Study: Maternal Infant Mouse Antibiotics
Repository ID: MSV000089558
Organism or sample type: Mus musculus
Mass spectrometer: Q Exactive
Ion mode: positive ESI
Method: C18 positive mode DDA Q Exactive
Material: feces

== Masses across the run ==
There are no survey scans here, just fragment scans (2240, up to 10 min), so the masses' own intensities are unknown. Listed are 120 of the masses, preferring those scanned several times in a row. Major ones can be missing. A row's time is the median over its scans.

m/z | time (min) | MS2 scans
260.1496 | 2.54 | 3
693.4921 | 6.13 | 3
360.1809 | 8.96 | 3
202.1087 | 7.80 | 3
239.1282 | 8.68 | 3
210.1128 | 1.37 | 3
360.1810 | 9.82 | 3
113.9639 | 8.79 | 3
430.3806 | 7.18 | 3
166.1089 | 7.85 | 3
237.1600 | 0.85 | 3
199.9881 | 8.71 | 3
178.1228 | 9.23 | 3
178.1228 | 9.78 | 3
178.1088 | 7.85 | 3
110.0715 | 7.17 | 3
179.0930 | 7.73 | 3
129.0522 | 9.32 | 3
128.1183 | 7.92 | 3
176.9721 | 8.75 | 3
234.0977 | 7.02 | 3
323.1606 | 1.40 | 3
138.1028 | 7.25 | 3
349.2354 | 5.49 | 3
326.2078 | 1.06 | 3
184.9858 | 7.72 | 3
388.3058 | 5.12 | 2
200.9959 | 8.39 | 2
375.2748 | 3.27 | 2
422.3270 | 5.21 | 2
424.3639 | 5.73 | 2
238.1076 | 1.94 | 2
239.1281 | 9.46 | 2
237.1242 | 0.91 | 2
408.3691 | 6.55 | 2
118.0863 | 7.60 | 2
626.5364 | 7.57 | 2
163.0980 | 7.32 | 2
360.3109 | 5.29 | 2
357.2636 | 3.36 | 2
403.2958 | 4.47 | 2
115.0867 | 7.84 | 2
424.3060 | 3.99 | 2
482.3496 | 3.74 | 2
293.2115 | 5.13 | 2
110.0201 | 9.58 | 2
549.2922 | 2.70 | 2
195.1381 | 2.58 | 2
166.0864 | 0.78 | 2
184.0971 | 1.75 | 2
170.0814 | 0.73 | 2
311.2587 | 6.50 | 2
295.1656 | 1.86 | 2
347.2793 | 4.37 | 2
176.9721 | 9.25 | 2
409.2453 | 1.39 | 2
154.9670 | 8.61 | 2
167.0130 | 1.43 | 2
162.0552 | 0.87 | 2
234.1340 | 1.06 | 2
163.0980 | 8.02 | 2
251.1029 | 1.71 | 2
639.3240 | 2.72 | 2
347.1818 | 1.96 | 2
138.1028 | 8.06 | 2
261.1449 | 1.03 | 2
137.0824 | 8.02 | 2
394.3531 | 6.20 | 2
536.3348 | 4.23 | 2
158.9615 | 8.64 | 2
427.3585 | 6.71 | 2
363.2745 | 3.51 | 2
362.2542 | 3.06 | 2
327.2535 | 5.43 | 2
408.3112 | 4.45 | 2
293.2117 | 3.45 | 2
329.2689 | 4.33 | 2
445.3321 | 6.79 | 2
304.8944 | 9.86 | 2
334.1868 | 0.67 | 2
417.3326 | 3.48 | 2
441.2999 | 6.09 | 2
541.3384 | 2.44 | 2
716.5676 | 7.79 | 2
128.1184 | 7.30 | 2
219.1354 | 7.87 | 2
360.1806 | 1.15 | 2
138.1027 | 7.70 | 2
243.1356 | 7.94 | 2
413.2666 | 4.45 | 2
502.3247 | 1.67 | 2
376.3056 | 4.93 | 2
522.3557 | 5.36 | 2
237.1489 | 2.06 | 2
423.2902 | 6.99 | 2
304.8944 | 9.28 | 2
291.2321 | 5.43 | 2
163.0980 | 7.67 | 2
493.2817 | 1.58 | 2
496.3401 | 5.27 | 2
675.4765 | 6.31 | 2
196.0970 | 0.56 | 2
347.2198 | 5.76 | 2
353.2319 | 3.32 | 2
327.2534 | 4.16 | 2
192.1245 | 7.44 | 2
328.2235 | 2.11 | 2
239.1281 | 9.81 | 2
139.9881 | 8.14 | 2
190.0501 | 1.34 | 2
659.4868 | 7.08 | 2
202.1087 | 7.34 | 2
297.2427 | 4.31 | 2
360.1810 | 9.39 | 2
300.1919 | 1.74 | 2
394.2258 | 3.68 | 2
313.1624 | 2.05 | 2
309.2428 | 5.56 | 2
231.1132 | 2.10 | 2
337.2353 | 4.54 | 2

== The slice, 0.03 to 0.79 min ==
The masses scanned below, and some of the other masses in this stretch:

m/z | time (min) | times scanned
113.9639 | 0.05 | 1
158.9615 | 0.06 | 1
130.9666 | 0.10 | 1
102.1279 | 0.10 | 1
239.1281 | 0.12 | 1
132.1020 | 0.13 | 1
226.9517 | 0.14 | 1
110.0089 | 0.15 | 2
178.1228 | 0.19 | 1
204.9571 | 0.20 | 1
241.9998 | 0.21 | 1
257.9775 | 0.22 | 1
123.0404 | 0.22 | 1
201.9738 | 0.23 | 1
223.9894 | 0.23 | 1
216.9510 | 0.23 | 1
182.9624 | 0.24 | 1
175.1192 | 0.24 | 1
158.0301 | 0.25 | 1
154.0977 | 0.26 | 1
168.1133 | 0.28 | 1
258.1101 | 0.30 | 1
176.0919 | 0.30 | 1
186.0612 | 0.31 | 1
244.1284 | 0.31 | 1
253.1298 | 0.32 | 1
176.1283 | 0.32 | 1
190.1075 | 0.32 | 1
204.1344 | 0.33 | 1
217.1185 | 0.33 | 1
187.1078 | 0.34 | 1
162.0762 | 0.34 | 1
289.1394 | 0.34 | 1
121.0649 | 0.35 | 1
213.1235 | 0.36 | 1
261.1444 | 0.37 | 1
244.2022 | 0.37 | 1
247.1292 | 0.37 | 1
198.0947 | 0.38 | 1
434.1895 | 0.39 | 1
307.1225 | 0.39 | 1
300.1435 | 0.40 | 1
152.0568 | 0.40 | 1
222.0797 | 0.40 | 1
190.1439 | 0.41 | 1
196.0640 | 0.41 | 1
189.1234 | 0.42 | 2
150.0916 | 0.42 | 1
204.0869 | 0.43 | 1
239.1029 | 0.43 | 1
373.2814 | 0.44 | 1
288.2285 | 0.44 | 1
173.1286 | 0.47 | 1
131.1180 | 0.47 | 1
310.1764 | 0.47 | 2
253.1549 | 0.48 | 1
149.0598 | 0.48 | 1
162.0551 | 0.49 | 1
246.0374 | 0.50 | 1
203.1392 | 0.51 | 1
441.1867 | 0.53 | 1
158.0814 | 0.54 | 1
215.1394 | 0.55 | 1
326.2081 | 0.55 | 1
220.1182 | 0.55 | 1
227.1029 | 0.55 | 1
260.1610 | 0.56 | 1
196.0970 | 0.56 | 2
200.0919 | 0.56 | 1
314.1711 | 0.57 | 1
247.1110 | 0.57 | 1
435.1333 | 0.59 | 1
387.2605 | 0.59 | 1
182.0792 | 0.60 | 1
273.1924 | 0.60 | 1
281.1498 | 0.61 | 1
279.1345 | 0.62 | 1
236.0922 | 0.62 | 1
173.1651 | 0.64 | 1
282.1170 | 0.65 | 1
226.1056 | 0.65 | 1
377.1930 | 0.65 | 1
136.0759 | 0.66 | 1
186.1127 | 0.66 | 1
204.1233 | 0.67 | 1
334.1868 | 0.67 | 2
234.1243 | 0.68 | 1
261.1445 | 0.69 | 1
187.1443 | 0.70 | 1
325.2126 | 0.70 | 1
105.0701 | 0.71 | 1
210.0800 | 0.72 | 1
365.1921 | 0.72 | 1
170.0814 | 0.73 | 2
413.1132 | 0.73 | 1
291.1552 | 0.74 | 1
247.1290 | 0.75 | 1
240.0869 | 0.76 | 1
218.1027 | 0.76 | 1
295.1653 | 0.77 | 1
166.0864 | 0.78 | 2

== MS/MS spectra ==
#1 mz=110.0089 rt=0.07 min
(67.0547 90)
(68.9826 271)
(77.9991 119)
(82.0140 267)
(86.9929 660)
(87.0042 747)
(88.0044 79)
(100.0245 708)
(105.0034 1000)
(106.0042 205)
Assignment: Likely magnesium adduct ion: MgC3H4NO2+. (p = 0.96)

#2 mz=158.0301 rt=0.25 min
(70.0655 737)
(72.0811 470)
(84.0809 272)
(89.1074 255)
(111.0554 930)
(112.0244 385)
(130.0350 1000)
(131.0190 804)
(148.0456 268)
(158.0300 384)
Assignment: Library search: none. No formula scored well. Losses from the precursor: HCN to 131.0190, CO to 130.0350, CH2O2 to 112.0244.

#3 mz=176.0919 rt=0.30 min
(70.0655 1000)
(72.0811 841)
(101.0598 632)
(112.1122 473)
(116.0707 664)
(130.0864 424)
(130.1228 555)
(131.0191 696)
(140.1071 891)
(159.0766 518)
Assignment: C7H14NO4+; most likely C7H13NO4 as [M+H]+. No structure assigned. (p = 0.99).
Peak assignments: 70.0655: C4H8N+; 72.0811: C4H10N+; 101.0598: C5H9O2+; 116.0707: C5H10NO2+; 130.0864: C6H12NO2+

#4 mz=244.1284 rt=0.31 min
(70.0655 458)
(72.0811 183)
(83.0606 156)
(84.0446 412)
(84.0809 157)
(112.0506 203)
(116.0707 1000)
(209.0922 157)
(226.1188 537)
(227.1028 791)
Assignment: Tentatively glutaminylproline, NC(=O)CCC(N)C(=O)N1CCCC1C(=O)O or a related isomer (C10H17N3O4, [M+H]+). (p = 0.58). Likely class: Carboxylic acids and derivatives.
Peak assignments: 70.0655: C4H8N+; 72.0811: C4H10N+; 83.0606: C4H7N2+; 84.0446: C4H6NO+; 84.0809: C5H10N+; 112.0506: C4H6N3O+; 116.0707: C5H10NO2+; 209.0922: C10H13N2O3+; 226.1188: C10H16N3O3+; 227.1028: C10H15N2O4+

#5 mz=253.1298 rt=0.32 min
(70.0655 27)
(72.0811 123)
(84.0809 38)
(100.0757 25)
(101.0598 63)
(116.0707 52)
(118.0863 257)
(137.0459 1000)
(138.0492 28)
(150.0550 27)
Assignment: Tentatively Histidylproline, NC(Cc1c[nH]cn1)C(=O)N1CCCC1C(=O)O or a related isomer (C11H16N4O3, [M+H]+). (p = 0.56). Likely class: Carboxylic acids and derivatives.
Candidates for C11H16N4O3 [M+H]+, with the chance of each: 32% Histidylproline, NC(Cc1c[nH]cn1)C(=O)N1CCCC1C(=O)O; 9% Pro-His, O=C(O)C(Cc1cnc[nH]1)NC(=O)C1CCCN1; 59% other
Peak assignments: 72.0811: C4H10N+; 101.0598: C5H9O2+; 116.0707: C5H10NO2+; 118.0863: C5H12NO2+; 137.0459: C5H5N4O+

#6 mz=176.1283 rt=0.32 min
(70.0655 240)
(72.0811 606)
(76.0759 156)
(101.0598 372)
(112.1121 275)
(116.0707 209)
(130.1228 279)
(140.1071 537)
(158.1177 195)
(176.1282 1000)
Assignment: C8H18NO3+; most likely C8H17NO3 as [M+H]+. No structure assigned. (p = 0.97).
Candidates for C8H17NO3 [M+H]+, with the chance of each: 33% 5-(2-hydroxypropylamino)pentanoic acid, CC(O)CNCCCCC(=O)O; 6% 5-(1-hydroxypropan-2-ylamino)pentanoic acid, CC(CO)NCCCCC(=O)O; 61% other
Peak assignments: 70.0655: C4H8N+; 72.0811: C4H10N+; 76.0759: C3H10NO+; 101.0598: C5H9O2+; 112.1121: C7H14N+; 116.0707: C5H10NO2+; 130.1228: C7H16NO+; 140.1071: C8H14NO+; 158.1177: C8H16NO2+; 176.1282: C8H18NO3+ precursor

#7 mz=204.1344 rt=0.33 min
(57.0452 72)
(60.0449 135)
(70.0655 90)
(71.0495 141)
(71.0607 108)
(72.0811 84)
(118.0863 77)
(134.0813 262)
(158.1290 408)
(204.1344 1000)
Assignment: C8H18N3O3+; most likely C8H17N3O3 as [M+H]+. No structure assigned. (p = 0.95).
Candidates for C8H17N3O3 [M+H]+, with the chance of each: 20% CN=C(NC)NCCCC(O)C(=O)O (in silico); 80% other
Peak assignments: 57.0452: C2H5N2+; 60.0449: C2H6NO+; 70.0655: C4H8N+; 71.0495: C4H7O+; 71.0607: C3H7N2+; 72.0811: C4H10N+; 118.0863: C5H12NO2+; 134.0813: C5H12NO3+; 158.1290: C7H16N3O+; 204.1344: C8H18N3O3+ precursor

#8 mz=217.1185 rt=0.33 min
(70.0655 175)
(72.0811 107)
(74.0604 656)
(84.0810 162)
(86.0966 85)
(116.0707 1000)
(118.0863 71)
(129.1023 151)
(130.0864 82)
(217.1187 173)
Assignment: C9H17N2O4+; most likely C9H16N2O4 as [M+H]+. No structure assigned. (p = 0.98). Likely class: Carboxylic acids and derivatives.
Candidates for C9H16N2O4 [M+H]+, with the chance of each: 46% H-thr-pro-oh, CC(O)C(N)C(=O)N1CCCC1C(=O)O; 54% other
Peak assignments: 70.0655: C4H8N+; 72.0811: C4H10N+; 74.0604: C3H8NO+; 84.0810: C5H10N+; 86.0966: C5H12N+; 116.0707: C5H10NO2+; 118.0863: C5H12NO2+; 129.1023: C6H13N2O+; 130.0864: C6H12NO2+; 217.1187: C9H17N2O4+ precursor

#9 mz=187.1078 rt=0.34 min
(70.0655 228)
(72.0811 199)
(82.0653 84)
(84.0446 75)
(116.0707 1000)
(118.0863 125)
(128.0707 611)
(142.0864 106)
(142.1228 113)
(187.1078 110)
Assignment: C8H15N2O3+; most likely C8H14N2O3 as [M+H]+. No structure assigned. (p = 0.94). Likely class: Carboxylic acids and derivatives.
Candidates for C8H14N2O3 [M+H]+, with the chance of each: 47% Alanyl-proline, CC(N)C(=O)N1CCCC1C(=O)O; 4% 1-[2-(methylamino)acetyl]pyrrolidine-2-carboxylic acid, CNCC(=O)N1CCCC1C(=O)O; 49% other
Peak assignments: 70.0655: C4H8N+; 72.0811: C4H10N+; 82.0653: C5H8N+; 84.0446: C4H6NO+; 116.0707: C5H10NO2+; 118.0863: C5H12NO2+; 128.0707: C6H10NO2+; 142.0864: C7H12NO2+; 187.1078: C8H15N2O3+ precursor

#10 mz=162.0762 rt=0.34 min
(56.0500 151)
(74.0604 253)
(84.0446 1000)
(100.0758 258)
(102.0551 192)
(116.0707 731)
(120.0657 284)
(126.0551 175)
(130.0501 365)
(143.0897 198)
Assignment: C6H12NO4+; most likely C6H11NO4 as [M+H]+. No structure assigned. (p = 0.96). Likely class: Carboxylic acids and derivatives.
Candidates for C6H11NO4 [M+H]+, with the chance of each: 7% Glutamic acid gamma methyl ester, COC(=O)CCC(N)C(=O)O; 5% N-acetyl-threonine, CC(=O)NC(C(=O)O)C(C)O; 5% O-acetyl-threonine, CC(=O)OC(C)C(N)C(=O)O; 83% other
Peak assignments: 56.0500: C3H6N+; 74.0604: C3H8NO+; 84.0446: C4H6NO+; 100.0758: C5H10NO+; 102.0551: C4H8NO2+; 116.0707: C5H10NO2+; 120.0657: C4H10NO3+; 126.0551: C6H8NO2+; 130.0501: C5H8NO3+

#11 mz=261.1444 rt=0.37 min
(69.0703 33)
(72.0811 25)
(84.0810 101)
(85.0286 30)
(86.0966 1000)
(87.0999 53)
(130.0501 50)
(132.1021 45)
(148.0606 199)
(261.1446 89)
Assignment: Level 2: Leu-Glu | C11H20N2O5 | [M+H]+ | CC(C)CC(N)C(=O)NC(CCC(=O)O)C(=O)O Regioisomers cannot be ruled out by MS2.
Peak assignments: 69.0703: C5H9+; 72.0811: C4H10N+; 84.0810: C5H10N+; 85.0286: C4H5O2+; 86.0966: C5H12N+; 130.0501: C5H8NO3+; 148.0606: C5H10NO4+; 261.1446: C11H21N2O5+ precursor

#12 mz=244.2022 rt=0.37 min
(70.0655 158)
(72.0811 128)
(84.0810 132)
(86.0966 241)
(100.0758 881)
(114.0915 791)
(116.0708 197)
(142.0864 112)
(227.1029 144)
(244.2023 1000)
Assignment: Composition C12H26N3O2+; not identified further. (p = 1.00).
Peak assignments: 70.0655: C4H8N+; 72.0811: C4H10N+; 84.0810: C5H10N+; 86.0966: C5H12N+; 100.0758: C5H10NO+; 114.0915: C6H12NO+; 116.0708: C5H10NO2+; 142.0864: C7H12NO2+; 244.2023: C12H26N3O2+ precursor

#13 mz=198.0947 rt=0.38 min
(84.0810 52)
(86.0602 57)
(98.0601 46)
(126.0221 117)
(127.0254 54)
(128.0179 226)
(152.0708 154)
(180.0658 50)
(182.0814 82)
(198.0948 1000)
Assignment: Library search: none. No formula scored well. Fragments with one fitting formula: 98.0601 C5H8NO+, 86.0602 C4H8NO+, 84.0810 C5H10N+.

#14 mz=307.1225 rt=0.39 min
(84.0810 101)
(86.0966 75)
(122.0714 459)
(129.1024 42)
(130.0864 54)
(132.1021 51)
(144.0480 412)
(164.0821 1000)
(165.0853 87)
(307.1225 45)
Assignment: C14H19N4O2S+; most likely C14H19N4O2S as [M]+. No structure assigned. (p = 0.96). Likely class: Diazines.
Candidates for C14H19N4O2S [M]+, with the chance of each: 20% CC(=O)Nc1nc(C)ncc1C[n+]1csc(CCO)c1C (in silico); 9% CC(=O)OCCc1sc[n+](Cc2cnc(C)nc2N)c1C; 3% CC(=O)Nc1ccc(C[n+]2csc(CCO)c2C)c(N)n1; 68% other
Peak assignments: 84.0810: C5H10N+; 86.0966: C5H12N+; 122.0714: C6H8N3+; 129.1024: C6H13N2O+; 130.0864: C6H12NO2+; 132.1021: C6H14NO2+; 144.0480: C6H10NOS+; 164.0821: C8H10N3O+; 307.1225: C14H19N4O2S+ precursor

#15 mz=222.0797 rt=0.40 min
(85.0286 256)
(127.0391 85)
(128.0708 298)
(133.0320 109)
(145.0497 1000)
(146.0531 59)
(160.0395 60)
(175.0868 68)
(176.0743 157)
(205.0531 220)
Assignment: Tentative composition C8H16NO4S+. (p = 0.70).
Peak assignments: 85.0286: C4H5O2+; 127.0391: C6H7O3+; 128.0708: C6H10NO2+; 133.0320: C5H9O2S+; 145.0497: C6H9O4+; 176.0743: C7H14NO2S+; 205.0531: C8H13O4S+

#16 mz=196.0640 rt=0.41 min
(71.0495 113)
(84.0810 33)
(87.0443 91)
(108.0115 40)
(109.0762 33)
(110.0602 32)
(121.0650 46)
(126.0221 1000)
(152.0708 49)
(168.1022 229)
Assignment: C6H14NO4S+; most likely C6H13NO4S as [M+H]+. No structure assigned. (p = 0.93).
Candidates for C6H13NO4S [M+H]+, with the chance of each: 21% 2-(butanoylamino)ethanesulfonic acid, CCCC(=O)NCCS(=O)(=O)O (in silico); 79% other
Peak assignments: 71.0495: C4H7O+; 87.0443: C4H7O2+; 108.0115: C2H6NO2S+; 126.0221: C2H8NO3S+

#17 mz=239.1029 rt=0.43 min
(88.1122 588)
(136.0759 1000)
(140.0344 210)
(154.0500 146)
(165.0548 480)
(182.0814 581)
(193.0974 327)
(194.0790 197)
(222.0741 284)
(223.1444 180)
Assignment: [M+H]+ of C11H14N2O4. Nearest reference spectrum Gly-Tyr, NCC(=O)NC(Cc1ccc(O)cc1)C(=O)O; the fit is partial, so an isomer is as likely.
Peak assignments: 136.0759: C8H10NO+; 140.0344: C6H6NO3+; 165.0548: C9H9O3+; 182.0814: C9H12NO3+; 193.0974: C10H13N2O2+

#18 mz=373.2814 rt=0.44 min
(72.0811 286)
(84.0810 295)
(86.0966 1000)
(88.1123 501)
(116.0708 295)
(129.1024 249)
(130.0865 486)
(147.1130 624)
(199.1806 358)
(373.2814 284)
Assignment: Level 3: C18H36N4O4 | [M+H]+ | isoleucylisoleucyllysine or isomer | CCC(C)C(N)C(=O)NC(C(=O)NC(CCCCN)C(=O)O)C(C)CC. Class: Organic Polymers / Polypeptides.
Peak assignments: 72.0811: C4H10N+; 84.0810: C5H10N+; 86.0966: C5H12N+; 116.0708: C5H10NO2+; 129.1024: C6H13N2O+; 130.0865: C6H12NO2+; 147.1130: C6H15N2O2+; 199.1806: C11H23N2O+; 373.2814: C18H37N4O4+ precursor

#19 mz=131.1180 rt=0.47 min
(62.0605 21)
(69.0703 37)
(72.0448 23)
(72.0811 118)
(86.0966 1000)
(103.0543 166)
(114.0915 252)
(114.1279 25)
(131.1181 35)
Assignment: Composition C6H15N2O+; not identified further. Possibly formed in the source. (p = 1.00).
Peak assignments: 72.0811: C4H10N+; 86.0966: C5H12N+; 114.0915: C6H12NO+; 131.1181: C6H15N2O+ precursor

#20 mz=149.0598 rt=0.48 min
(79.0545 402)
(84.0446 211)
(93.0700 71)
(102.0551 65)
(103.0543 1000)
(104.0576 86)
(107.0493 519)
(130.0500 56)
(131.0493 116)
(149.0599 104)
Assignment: Composition C9H9O2+; not identified further. Possibly formed in the source. (p = 1.00).
Peak assignments: 79.0545: C6H7+; 93.0700: C7H9+; 103.0543: C8H7+; 107.0493: C7H7O+; 131.0493: C9H7O+; 149.0599: C9H9O2+ precursor

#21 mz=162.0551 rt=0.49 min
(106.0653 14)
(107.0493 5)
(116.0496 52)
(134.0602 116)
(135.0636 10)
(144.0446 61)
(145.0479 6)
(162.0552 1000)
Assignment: C9H8NO2+; most likely C9H7NO2 as [M+H]+. No structure assigned. (p = 0.95).
Candidates for C9H7NO2 [M+H]+, with the chance of each: 6% Quinoline-4,8-diol, Oc1ccnc2c(O)cccc12; 5% quinoline-2,6-diol, Oc1ccc2nc(O)ccc2c1; 4% 1,5-isoquinolinediol, O=c1[nH]ccc2c(O)cccc12; 4% 4,6-Dihydroxyquinoline, O=c1cc[nH]c2ccc(O)cc12; 81% other
Peak assignments: 106.0653: C7H8N+; 107.0493: C7H7O+; 116.0496: C8H6N+; 134.0602: C8H8NO+; 144.0446: C9H6NO+; 162.0552: C9H8NO2+ precursor

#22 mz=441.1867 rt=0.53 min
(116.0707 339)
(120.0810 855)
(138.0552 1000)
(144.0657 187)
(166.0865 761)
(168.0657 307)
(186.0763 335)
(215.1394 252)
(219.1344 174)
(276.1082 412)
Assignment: C20H29N2O9+; most likely C20H28N2O9 as [M+H]+. No structure assigned. (p = 0.94).
Peak assignments: 116.0707: C5H10NO2+; 120.0810: C8H10N+; 138.0552: C7H8NO2+; 144.0657: C6H10NO3+; 166.0865: C9H12NO2+; 168.0657: C8H10NO3+; 186.0763: C8H12NO4+; 215.1394: C10H19N2O3+; 219.1344: C9H19N2O4+; 276.1082: C11H18NO7+

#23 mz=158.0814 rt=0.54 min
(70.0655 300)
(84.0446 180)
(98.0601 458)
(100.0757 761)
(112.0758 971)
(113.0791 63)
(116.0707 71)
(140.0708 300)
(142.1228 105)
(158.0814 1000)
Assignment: C7H12NO3+; most likely C7H11NO3 as [M+H]+. No structure assigned. (p = 0.76).
Candidates for C7H11NO3 [M+H]+, with the chance of each: 13% N-acetylproline, CC(=O)N1CCCC1C(=O)O; 87% other
Peak assignments: 70.0655: C4H8N+; 84.0446: C4H6NO+; 98.0601: C5H8NO+; 100.0757: C5H10NO+; 112.0758: C6H10NO+; 116.0707: C5H10NO2+; 140.0708: C7H10NO2+; 158.0814: C7H12NO3+ precursor

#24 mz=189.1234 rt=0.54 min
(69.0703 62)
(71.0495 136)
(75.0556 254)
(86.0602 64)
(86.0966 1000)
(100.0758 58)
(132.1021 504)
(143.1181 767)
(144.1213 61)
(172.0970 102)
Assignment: C8H17N2O3+; most likely C8H16N2O3 as [M+H]+. No structure assigned. (p = 0.92). Likely class: Carboxylic acids and derivatives.
Candidates for C8H16N2O3 [M+H]+, with the chance of each: 15% Gly-Ile, CCC(C)C(NC(=O)CN)C(=O)O; 12% Gly-Leu, CC(C)CC(NC(=O)CN)C(=O)O; 73% other
Peak assignments: 69.0703: C5H9+; 71.0495: C4H7O+; 75.0556: C2H7N2O+; 86.0602: C4H8NO+; 86.0966: C5H12N+; 100.0758: C5H10NO+; 132.1021: C6H14NO2+; 143.1181: C7H15N2O+; 172.0970: C8H14NO3+

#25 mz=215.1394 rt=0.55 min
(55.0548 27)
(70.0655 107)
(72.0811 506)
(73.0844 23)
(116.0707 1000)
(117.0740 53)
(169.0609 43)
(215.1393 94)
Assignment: C10H18N2O3, seen as [M+H]+. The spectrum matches Valylproline, CC(C)C(N)C(=O)N1CCCC1C(=O)O (MSI level 2). Compound class: Organic acids and derivatives / Carboxylic acids and derivatives.
Peak assignments: 55.0548: C4H7+; 70.0655: C4H8N+ pyrrolinium (proline/pyrrolidine immonium); 72.0811: C4H10N+ valine immonium; 116.0707: C5H10NO2+ from *N1CCCC1C(=O)O; 215.1393: C10H19N2O3+ precursor

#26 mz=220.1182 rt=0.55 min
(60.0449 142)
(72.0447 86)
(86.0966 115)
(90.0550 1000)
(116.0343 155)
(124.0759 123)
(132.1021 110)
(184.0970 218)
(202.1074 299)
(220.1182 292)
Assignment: Neutral formula C9H17NO5 ([M+H]+); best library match pantothenic acid, SMILES CC(C)(CO)C(O)C(=O)NCCC(=O)O.
Peak assignments: 72.0447: C3H6NO+; 86.0966: C5H12N+; 90.0550: C3H8NO2+; 116.0343: C4H6NO3+ from *C(=O)NCCC(=O)O; 124.0759: C7H10NO+; 184.0970: C9H14NO3+; 202.1074: C9H16NO4+; 220.1182: C9H18NO5+ precursor

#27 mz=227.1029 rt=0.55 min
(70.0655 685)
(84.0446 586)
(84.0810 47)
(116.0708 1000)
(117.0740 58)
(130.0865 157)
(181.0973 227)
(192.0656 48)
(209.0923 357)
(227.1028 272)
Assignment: Neutral formula C10H14N2O4 ([M+H]+); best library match PyroGlu-Pro, SMILES C1(=O)CCC(C(=O)N2CCCC2C(=O)O)N1. A positional isomer or stereoisomer could give the same spectrum.
Peak assignments: 70.0655: C4H8N+ pyrrolinium (proline/pyrrolidine immonium); 84.0446: C4H6NO+ from *C1CCC(=O)N1; 84.0810: C5H10N+; 116.0708: C5H10NO2+; 181.0973: C9H13N2O2+; 192.0656: C10H10NO3+; 209.0923: C10H13N2O3+; 227.1028: C10H15N2O4+ precursor

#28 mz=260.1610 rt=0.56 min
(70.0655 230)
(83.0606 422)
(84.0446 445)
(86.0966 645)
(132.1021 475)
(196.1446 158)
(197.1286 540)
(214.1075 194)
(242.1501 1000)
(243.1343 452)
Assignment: C11H22N3O4+; most likely C11H21N3O4 as [M+H]+. No structure assigned. (p = 0.97). Likely class: Carboxylic acids and derivatives.
Candidates for C11H21N3O4 [M+H]+, with the chance of each: 10% Gln-Ile, CCC(C)C(NC(=O)C(N)CCC(N)=O)C(=O)O; 6% Gln-Leu, CC(C)CC(NC(=O)C(N)CCC(N)=O)C(=O)O; 84% other
Peak assignments: 70.0655: C4H8N+; 83.0606: C4H7N2+; 84.0446: C4H6NO+; 86.0966: C5H12N+; 132.1021: C6H14NO2+; 196.1446: C10H18N3O+; 197.1286: C10H17N2O2+; 214.1075: C10H16NO4+; 242.1501: C11H20N3O3+; 243.1343: C11H19N2O4+

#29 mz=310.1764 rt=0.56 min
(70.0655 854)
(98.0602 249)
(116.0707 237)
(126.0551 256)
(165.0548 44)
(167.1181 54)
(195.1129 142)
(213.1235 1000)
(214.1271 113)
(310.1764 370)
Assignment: [M+H]+ of C15H23N3O4; probably Pro-Pro-Pro, O=C(O)C1CCCN1C(=O)C1CCCN1C(=O)C1CCCN1 or a near isomer. (p = 0.79). Likely class: Polypeptides.
Peak assignments: 70.0655: C4H8N+; 98.0602: C5H8NO+; 116.0707: C5H10NO2+; 126.0551: C6H8NO2+; 165.0548: C9H9O3+; 167.1181: C9H15N2O+; 195.1129: C10H15N2O2+; 213.1235: C10H17N2O3+; 310.1764: C15H24N3O4+ precursor

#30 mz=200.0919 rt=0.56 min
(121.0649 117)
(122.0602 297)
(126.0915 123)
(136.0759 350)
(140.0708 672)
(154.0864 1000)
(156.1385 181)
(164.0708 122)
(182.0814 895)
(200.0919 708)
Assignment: Tentative composition C9H14NO4+. (p = 0.89).
Peak assignments: 121.0649: C8H9O+; 122.0602: C7H8NO+; 126.0915: C7H12NO+; 136.0759: C8H10NO+; 140.0708: C7H10NO2+; 154.0864: C8H12NO2+; 164.0708: C9H10NO2+; 182.0814: C9H12NO3+; 200.0919: C9H14NO4+ precursor

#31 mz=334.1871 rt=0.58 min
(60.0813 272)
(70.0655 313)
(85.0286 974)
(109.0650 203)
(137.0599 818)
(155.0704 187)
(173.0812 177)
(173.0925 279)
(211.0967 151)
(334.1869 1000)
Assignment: Likely the lipid CAR 8:1;O3 (C15H27NO7, [M+H]+). (p = 0.80).
Peak assignments: 60.0813: C3H10N+; 70.0655: C4H8N+; 85.0286: C4H5O2+; 109.0650: C7H9O+; 137.0599: C8H9O2+; 155.0704: C8H11O3+; 173.0812: C8H13O4+; 334.1869: C15H28NO7+ precursor

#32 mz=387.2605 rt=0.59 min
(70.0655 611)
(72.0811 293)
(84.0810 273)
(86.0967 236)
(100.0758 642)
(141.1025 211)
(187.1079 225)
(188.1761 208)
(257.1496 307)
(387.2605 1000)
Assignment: C18H35N4O5+; most likely C18H34N4O5 as [M+H]+. No structure assigned. (p = 0.95). Likely class: Carboxylic acids and derivatives.
Peak assignments: 70.0655: C4H8N+; 72.0811: C4H10N+; 84.0810: C5H10N+; 86.0967: C5H12N+; 100.0758: C5H10NO+; 141.1025: C7H13N2O+; 187.1079: C8H15N2O3+; 188.1761: C9H22N3O+; 257.1496: C12H21N2O4+; 387.2605: C18H35N4O5+ precursor

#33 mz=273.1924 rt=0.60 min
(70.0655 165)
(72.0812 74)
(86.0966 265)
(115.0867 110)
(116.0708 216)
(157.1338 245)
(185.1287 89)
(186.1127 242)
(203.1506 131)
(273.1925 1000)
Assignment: C12H25N4O3+; most likely C12H24N4O3 as [M+H]+. No structure assigned. (p = 0.74). Likely class: Carboxylic acids and derivatives.
Candidates for C12H24N4O3 [M+H]+, with the chance of each: 6% CCCC(=O)NC(CCCNC(=N)N(C)C)C(=O)O (in silico); 5% CCCC(=O)NC(CCCNC(=NC)NC)C(=O)O; 89% other
Peak assignments: 70.0655: C4H8N+; 72.0812: C4H10N+; 86.0966: C5H12N+; 115.0867: C5H11N2O+; 116.0708: C5H10NO2+; 157.1338: C8H17N2O+; 185.1287: C9H17N2O2+; 186.1127: C9H16NO3+; 203.1506: C8H19N4O2+; 273.1925: C12H25N4O3+ precursor

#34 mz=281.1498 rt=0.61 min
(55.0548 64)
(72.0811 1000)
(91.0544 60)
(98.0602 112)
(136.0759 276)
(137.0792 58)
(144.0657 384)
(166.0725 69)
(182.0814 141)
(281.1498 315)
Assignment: Level 3: C14H20N2O4 | [M+H]+ | Val-Tyr or isomer | CC(C)C(N)C(=O)NC(Cc1ccc(O)cc1)C(=O)O.
Peak assignments: 55.0548: C4H7+; 72.0811: C4H10N+; 91.0544: C7H7+; 136.0759: C8H10NO+; 182.0814: C9H12NO3+; 281.1498: C14H21N2O4+ precursor

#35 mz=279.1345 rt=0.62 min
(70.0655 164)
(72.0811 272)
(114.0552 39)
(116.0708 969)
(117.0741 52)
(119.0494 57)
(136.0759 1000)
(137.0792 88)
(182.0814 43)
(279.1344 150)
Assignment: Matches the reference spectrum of tyrosyl-proline. Formula C14H18N2O4, ion [M+H]+, structure NC(Cc1ccc(O)cc1)C(=O)N1CCCC1C(=O)O. Belongs to Organic acids and derivatives / Carboxylic acids and derivatives.
Peak assignments: 70.0655: C4H8N+ pyrrolinium (proline/pyrrolidine immonium); 72.0811: C4H10N+; 114.0552: C5H8NO2+ from *N1CCCC1C(=O)O; 116.0708: C5H10NO2+ from *N1CCCC1C(=O)O; 119.0494: C8H7O+; 136.0759: C8H10NO+ tyrosine immonium; 279.1344: C14H19N2O4+ precursor

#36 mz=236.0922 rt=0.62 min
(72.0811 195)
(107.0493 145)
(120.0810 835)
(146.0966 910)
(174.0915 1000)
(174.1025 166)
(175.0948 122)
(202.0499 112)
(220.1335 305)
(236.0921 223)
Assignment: C12H14NO4+; most likely C12H13NO4 as [M+H]+. No structure assigned. (p = 0.96).
Candidates for C12H13NO4 [M+H]+, with the chance of each: 14% 2-(2-oxopropanoylamino)-3-phenylpropanoic acid, CC(=O)C(=O)NC(Cc1ccccc1)C(=O)O; 5% 2-(ethenoxycarbonylamino)-3-phenylpropanoic acid, C=COC(=O)NC(Cc1ccccc1)C(=O)O; 81% other
Peak assignments: 72.0811: C4H10N+; 107.0493: C7H7O+; 120.0810: C8H10N+; 146.0966: C10H12N+; 174.0915: C11H12NO+; 202.0499: C11H8NO3+; 236.0921: C12H14NO4+ precursor

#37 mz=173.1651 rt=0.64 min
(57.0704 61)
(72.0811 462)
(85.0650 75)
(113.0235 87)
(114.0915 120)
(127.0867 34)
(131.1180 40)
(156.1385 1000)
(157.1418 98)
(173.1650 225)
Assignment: C9H21N2O+; most likely C9H20N2O as [M+H]+. No structure assigned. (p = 0.98). Likely class: Carboximidic acids and derivatives.
Peak assignments: 57.0704: C4H9+; 72.0811: C4H10N+; 85.0650: C5H9O+; 114.0915: C6H12NO+; 131.1180: C6H15N2O+; 156.1385: C9H18NO+; 173.1650: C9H21N2O+ precursor

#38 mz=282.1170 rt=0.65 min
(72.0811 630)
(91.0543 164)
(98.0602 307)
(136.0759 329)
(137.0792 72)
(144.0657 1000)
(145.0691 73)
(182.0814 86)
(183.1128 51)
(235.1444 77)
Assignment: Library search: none. Ranked ion formulas (unconfirmed): C14H20NO3S+, score 0.22. Fragments with one fitting formula: 144.0657 C6H10NO3+, 136.0759 C8H10NO+, 98.0602 C5H8NO+, 91.0543 C7H7+, 72.0811 C4H10N+.

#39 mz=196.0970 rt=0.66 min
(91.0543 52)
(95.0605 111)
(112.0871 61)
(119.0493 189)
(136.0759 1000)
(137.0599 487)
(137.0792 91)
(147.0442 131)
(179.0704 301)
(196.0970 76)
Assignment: [M+H]+, C10H13NO3, COC(=O)C(N)Cc1ccc(O)cc1, Tyrosine methyl ester [level 2] A positional isomer or stereoisomer could give the same spectrum. Class: Organic acids and derivatives > Carboxylic acids and derivatives.
Peak assignments: 91.0543: C7H7+ benzyl/tropylium; 119.0493: C8H7O+; 136.0759: C8H10NO+ tyrosine immonium; 137.0599: C8H9O2+; 147.0442: C9H7O2+; 179.0704: C10H11O3+; 196.0970: C10H14NO3+ precursor

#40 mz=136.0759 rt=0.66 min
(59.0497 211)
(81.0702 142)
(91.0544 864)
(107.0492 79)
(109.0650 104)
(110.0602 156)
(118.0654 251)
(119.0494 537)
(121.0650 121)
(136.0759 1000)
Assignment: Composition C8H10NO+; not identified further. Possibly formed in the source. (p = 1.00).
Peak assignments: 59.0497: C3H7O+; 81.0702: C6H9+; 91.0544: C7H7+; 107.0492: C7H7O+; 109.0650: C7H9O+; 110.0602: C6H8NO+; 118.0654: C8H8N+; 119.0494: C8H7O+; 136.0759: C8H10NO+ precursor

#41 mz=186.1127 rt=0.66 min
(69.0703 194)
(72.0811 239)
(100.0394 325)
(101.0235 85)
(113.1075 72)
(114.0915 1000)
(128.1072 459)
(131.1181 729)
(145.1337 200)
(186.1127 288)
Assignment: Composition C9H16NO3+; not identified further. (p = 1.00).
Peak assignments: 69.0703: C5H9+; 72.0811: C4H10N+; 100.0394: C4H6NO2+; 101.0235: C4H5O3+; 114.0915: C6H12NO+; 128.1072: C7H14NO+; 186.1127: C9H16NO3+ precursor

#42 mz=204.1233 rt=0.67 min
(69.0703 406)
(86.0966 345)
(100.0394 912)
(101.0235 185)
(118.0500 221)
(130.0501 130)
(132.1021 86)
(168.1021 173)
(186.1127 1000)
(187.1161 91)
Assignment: Composition C9H18NO4+; not identified further. (p = 1.00).
Peak assignments: 69.0703: C5H9+; 86.0966: C5H12N+; 100.0394: C4H6NO2+; 101.0235: C4H5O3+; 118.0500: C4H8NO3+; 130.0501: C5H8NO3+; 132.1021: C6H14NO2+; 168.1021: C9H14NO2+; 186.1127: C9H16NO3+

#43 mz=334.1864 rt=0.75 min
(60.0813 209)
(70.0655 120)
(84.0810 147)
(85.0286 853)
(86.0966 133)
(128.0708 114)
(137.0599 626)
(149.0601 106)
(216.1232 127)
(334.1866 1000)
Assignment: Likely the lipid CAR 8:1;O3 (C15H27NO7, [M+H]+). (p = 0.78).
Peak assignments: 60.0813: C3H10N+; 70.0655: C4H8N+; 84.0810: C5H10N+; 85.0286: C4H5O2+; 86.0966: C5H12N+; 128.0708: C6H10NO2+; 137.0599: C8H9O2+; 149.0601: C9H9O2+; 216.1232: C10H18NO4+; 334.1866: C15H28NO7+ precursor

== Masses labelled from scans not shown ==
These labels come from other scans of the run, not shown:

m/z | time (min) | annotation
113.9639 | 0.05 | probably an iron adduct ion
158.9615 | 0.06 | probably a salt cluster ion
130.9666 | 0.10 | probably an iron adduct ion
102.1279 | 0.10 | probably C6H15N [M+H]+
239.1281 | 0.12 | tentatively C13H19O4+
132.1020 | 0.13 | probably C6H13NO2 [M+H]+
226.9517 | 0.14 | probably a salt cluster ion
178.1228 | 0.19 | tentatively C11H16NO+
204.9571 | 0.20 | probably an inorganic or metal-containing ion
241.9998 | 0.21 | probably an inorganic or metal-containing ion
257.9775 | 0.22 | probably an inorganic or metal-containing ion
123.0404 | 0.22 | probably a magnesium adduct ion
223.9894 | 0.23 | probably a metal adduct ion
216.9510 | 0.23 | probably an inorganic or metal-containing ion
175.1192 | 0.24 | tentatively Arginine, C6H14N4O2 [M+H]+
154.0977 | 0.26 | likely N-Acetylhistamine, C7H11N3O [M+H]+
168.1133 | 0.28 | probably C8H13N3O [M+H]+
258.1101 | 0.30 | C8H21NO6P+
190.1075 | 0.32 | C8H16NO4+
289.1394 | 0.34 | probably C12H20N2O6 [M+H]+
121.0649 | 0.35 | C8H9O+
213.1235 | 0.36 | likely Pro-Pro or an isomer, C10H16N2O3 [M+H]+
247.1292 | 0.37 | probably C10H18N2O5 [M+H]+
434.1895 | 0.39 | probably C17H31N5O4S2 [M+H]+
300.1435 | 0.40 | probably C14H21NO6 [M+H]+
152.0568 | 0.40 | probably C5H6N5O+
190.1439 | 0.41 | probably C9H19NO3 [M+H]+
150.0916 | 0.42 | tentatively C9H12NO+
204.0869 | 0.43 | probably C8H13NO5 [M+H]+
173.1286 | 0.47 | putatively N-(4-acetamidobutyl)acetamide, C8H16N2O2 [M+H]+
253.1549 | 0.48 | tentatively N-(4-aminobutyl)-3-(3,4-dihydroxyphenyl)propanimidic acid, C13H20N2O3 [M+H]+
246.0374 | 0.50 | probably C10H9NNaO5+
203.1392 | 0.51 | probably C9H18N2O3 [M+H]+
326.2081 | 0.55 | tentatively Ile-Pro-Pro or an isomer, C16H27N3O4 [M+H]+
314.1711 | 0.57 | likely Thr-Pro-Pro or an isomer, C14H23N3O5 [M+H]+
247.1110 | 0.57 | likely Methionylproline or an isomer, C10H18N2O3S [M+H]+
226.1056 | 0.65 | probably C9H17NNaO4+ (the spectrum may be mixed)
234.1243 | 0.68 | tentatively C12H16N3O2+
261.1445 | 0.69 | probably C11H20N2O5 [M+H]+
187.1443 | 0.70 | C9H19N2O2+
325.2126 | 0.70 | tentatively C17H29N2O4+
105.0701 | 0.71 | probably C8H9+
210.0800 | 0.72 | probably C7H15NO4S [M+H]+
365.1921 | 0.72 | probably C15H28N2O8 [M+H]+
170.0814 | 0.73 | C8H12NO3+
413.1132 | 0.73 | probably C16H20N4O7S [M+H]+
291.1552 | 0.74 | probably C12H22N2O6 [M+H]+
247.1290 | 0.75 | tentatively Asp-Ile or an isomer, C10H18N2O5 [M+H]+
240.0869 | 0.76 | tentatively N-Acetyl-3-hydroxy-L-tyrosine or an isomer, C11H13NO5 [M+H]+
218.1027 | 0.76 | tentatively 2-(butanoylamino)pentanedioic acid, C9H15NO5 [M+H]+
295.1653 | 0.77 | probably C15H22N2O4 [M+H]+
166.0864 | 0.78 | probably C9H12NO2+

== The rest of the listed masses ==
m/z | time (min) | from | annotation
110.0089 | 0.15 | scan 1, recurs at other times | probably a magnesium adduct ion (perhaps background, or a peak's tail)
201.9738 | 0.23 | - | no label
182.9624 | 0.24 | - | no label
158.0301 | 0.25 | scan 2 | no label
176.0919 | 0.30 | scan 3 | probably C7H13NO4 [M+H]+
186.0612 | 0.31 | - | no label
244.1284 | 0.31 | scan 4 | tentatively glutaminylproline or an isomer, C10H17N3O4 [M+H]+
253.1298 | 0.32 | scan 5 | tentatively Histidylproline or an isomer, C11H16N4O3 [M+H]+
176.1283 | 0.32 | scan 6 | probably C8H17NO3 [M+H]+
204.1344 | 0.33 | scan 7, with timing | probably [M+NH4]+ of the molecule that gives 187.1078 (C8H14N2O3)
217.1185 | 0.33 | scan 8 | probably C9H16N2O4 [M+H]+
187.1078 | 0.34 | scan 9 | probably C8H14N2O3 [M+H]+
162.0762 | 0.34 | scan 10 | probably C6H11NO4 [M+H]+
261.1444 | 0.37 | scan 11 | putatively Leu-Glu or an isomer, C11H20N2O5 [M+H]+
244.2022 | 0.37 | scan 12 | C12H26N3O2+
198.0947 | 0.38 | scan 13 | no label
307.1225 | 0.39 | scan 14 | probably C14H19N4O2S [M]+
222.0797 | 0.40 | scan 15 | tentatively C8H16NO4S+
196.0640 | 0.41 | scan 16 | probably C6H13NO4S [M+H]+
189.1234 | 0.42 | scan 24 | probably C8H16N2O3 [M+H]+
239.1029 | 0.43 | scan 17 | tentatively Gly-Tyr or an isomer, C11H14N2O4 [M+H]+
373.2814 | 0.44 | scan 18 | tentatively isoleucylisoleucyllysine or an isomer, C18H36N4O4 [M+H]+
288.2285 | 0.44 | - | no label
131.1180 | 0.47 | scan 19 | C6H15N2O+
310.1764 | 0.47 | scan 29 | likely Pro-Pro-Pro or an isomer, C15H23N3O4 [M+H]+
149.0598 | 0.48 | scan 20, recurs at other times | C9H9O2+ (perhaps background, or a peak's tail)
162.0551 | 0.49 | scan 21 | probably C9H7NO2 [M+H]+
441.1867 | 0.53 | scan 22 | probably C20H28N2O9 [M+H]+
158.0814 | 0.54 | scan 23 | probably C7H11NO3 [M+H]+
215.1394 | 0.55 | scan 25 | putatively Valylproline, C10H18N2O3 [M+H]+
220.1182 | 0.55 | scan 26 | putatively pantothenic acid, C9H17NO5 [M+H]+
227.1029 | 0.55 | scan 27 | putatively PyroGlu-Pro, C10H14N2O4 [M+H]+
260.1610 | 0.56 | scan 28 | probably C11H21N3O4 [M+H]+
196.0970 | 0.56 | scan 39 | putatively Tyrosine methyl ester, C10H13NO3 [M+H]+
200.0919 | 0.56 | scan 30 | tentatively C9H14NO4+
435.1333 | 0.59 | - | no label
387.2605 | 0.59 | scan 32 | probably C18H34N4O5 [M+H]+
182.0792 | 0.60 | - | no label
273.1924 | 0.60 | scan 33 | probably C12H24N4O3 [M+H]+
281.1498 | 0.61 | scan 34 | tentatively Val-Tyr or an isomer, C14H20N2O4 [M+H]+
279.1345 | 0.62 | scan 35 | putatively tyrosyl-proline, C14H18N2O4 [M+H]+
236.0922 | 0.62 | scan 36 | probably C12H13NO4 [M+H]+
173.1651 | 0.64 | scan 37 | probably C9H20N2O [M+H]+
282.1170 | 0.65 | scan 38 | no label
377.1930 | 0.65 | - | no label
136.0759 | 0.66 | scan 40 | C8H10NO+
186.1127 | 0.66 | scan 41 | C9H16NO3+
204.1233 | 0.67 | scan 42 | C9H18NO4+
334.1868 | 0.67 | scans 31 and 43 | likely CAR 8:1;O3, C15H27NO7 [M+H]+

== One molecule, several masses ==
- At 0.34 min, 2 masses probably come from one molecule, C8H14N2O3: 187.1078 [M+H]+ and 204.1344 [M+NH4]+.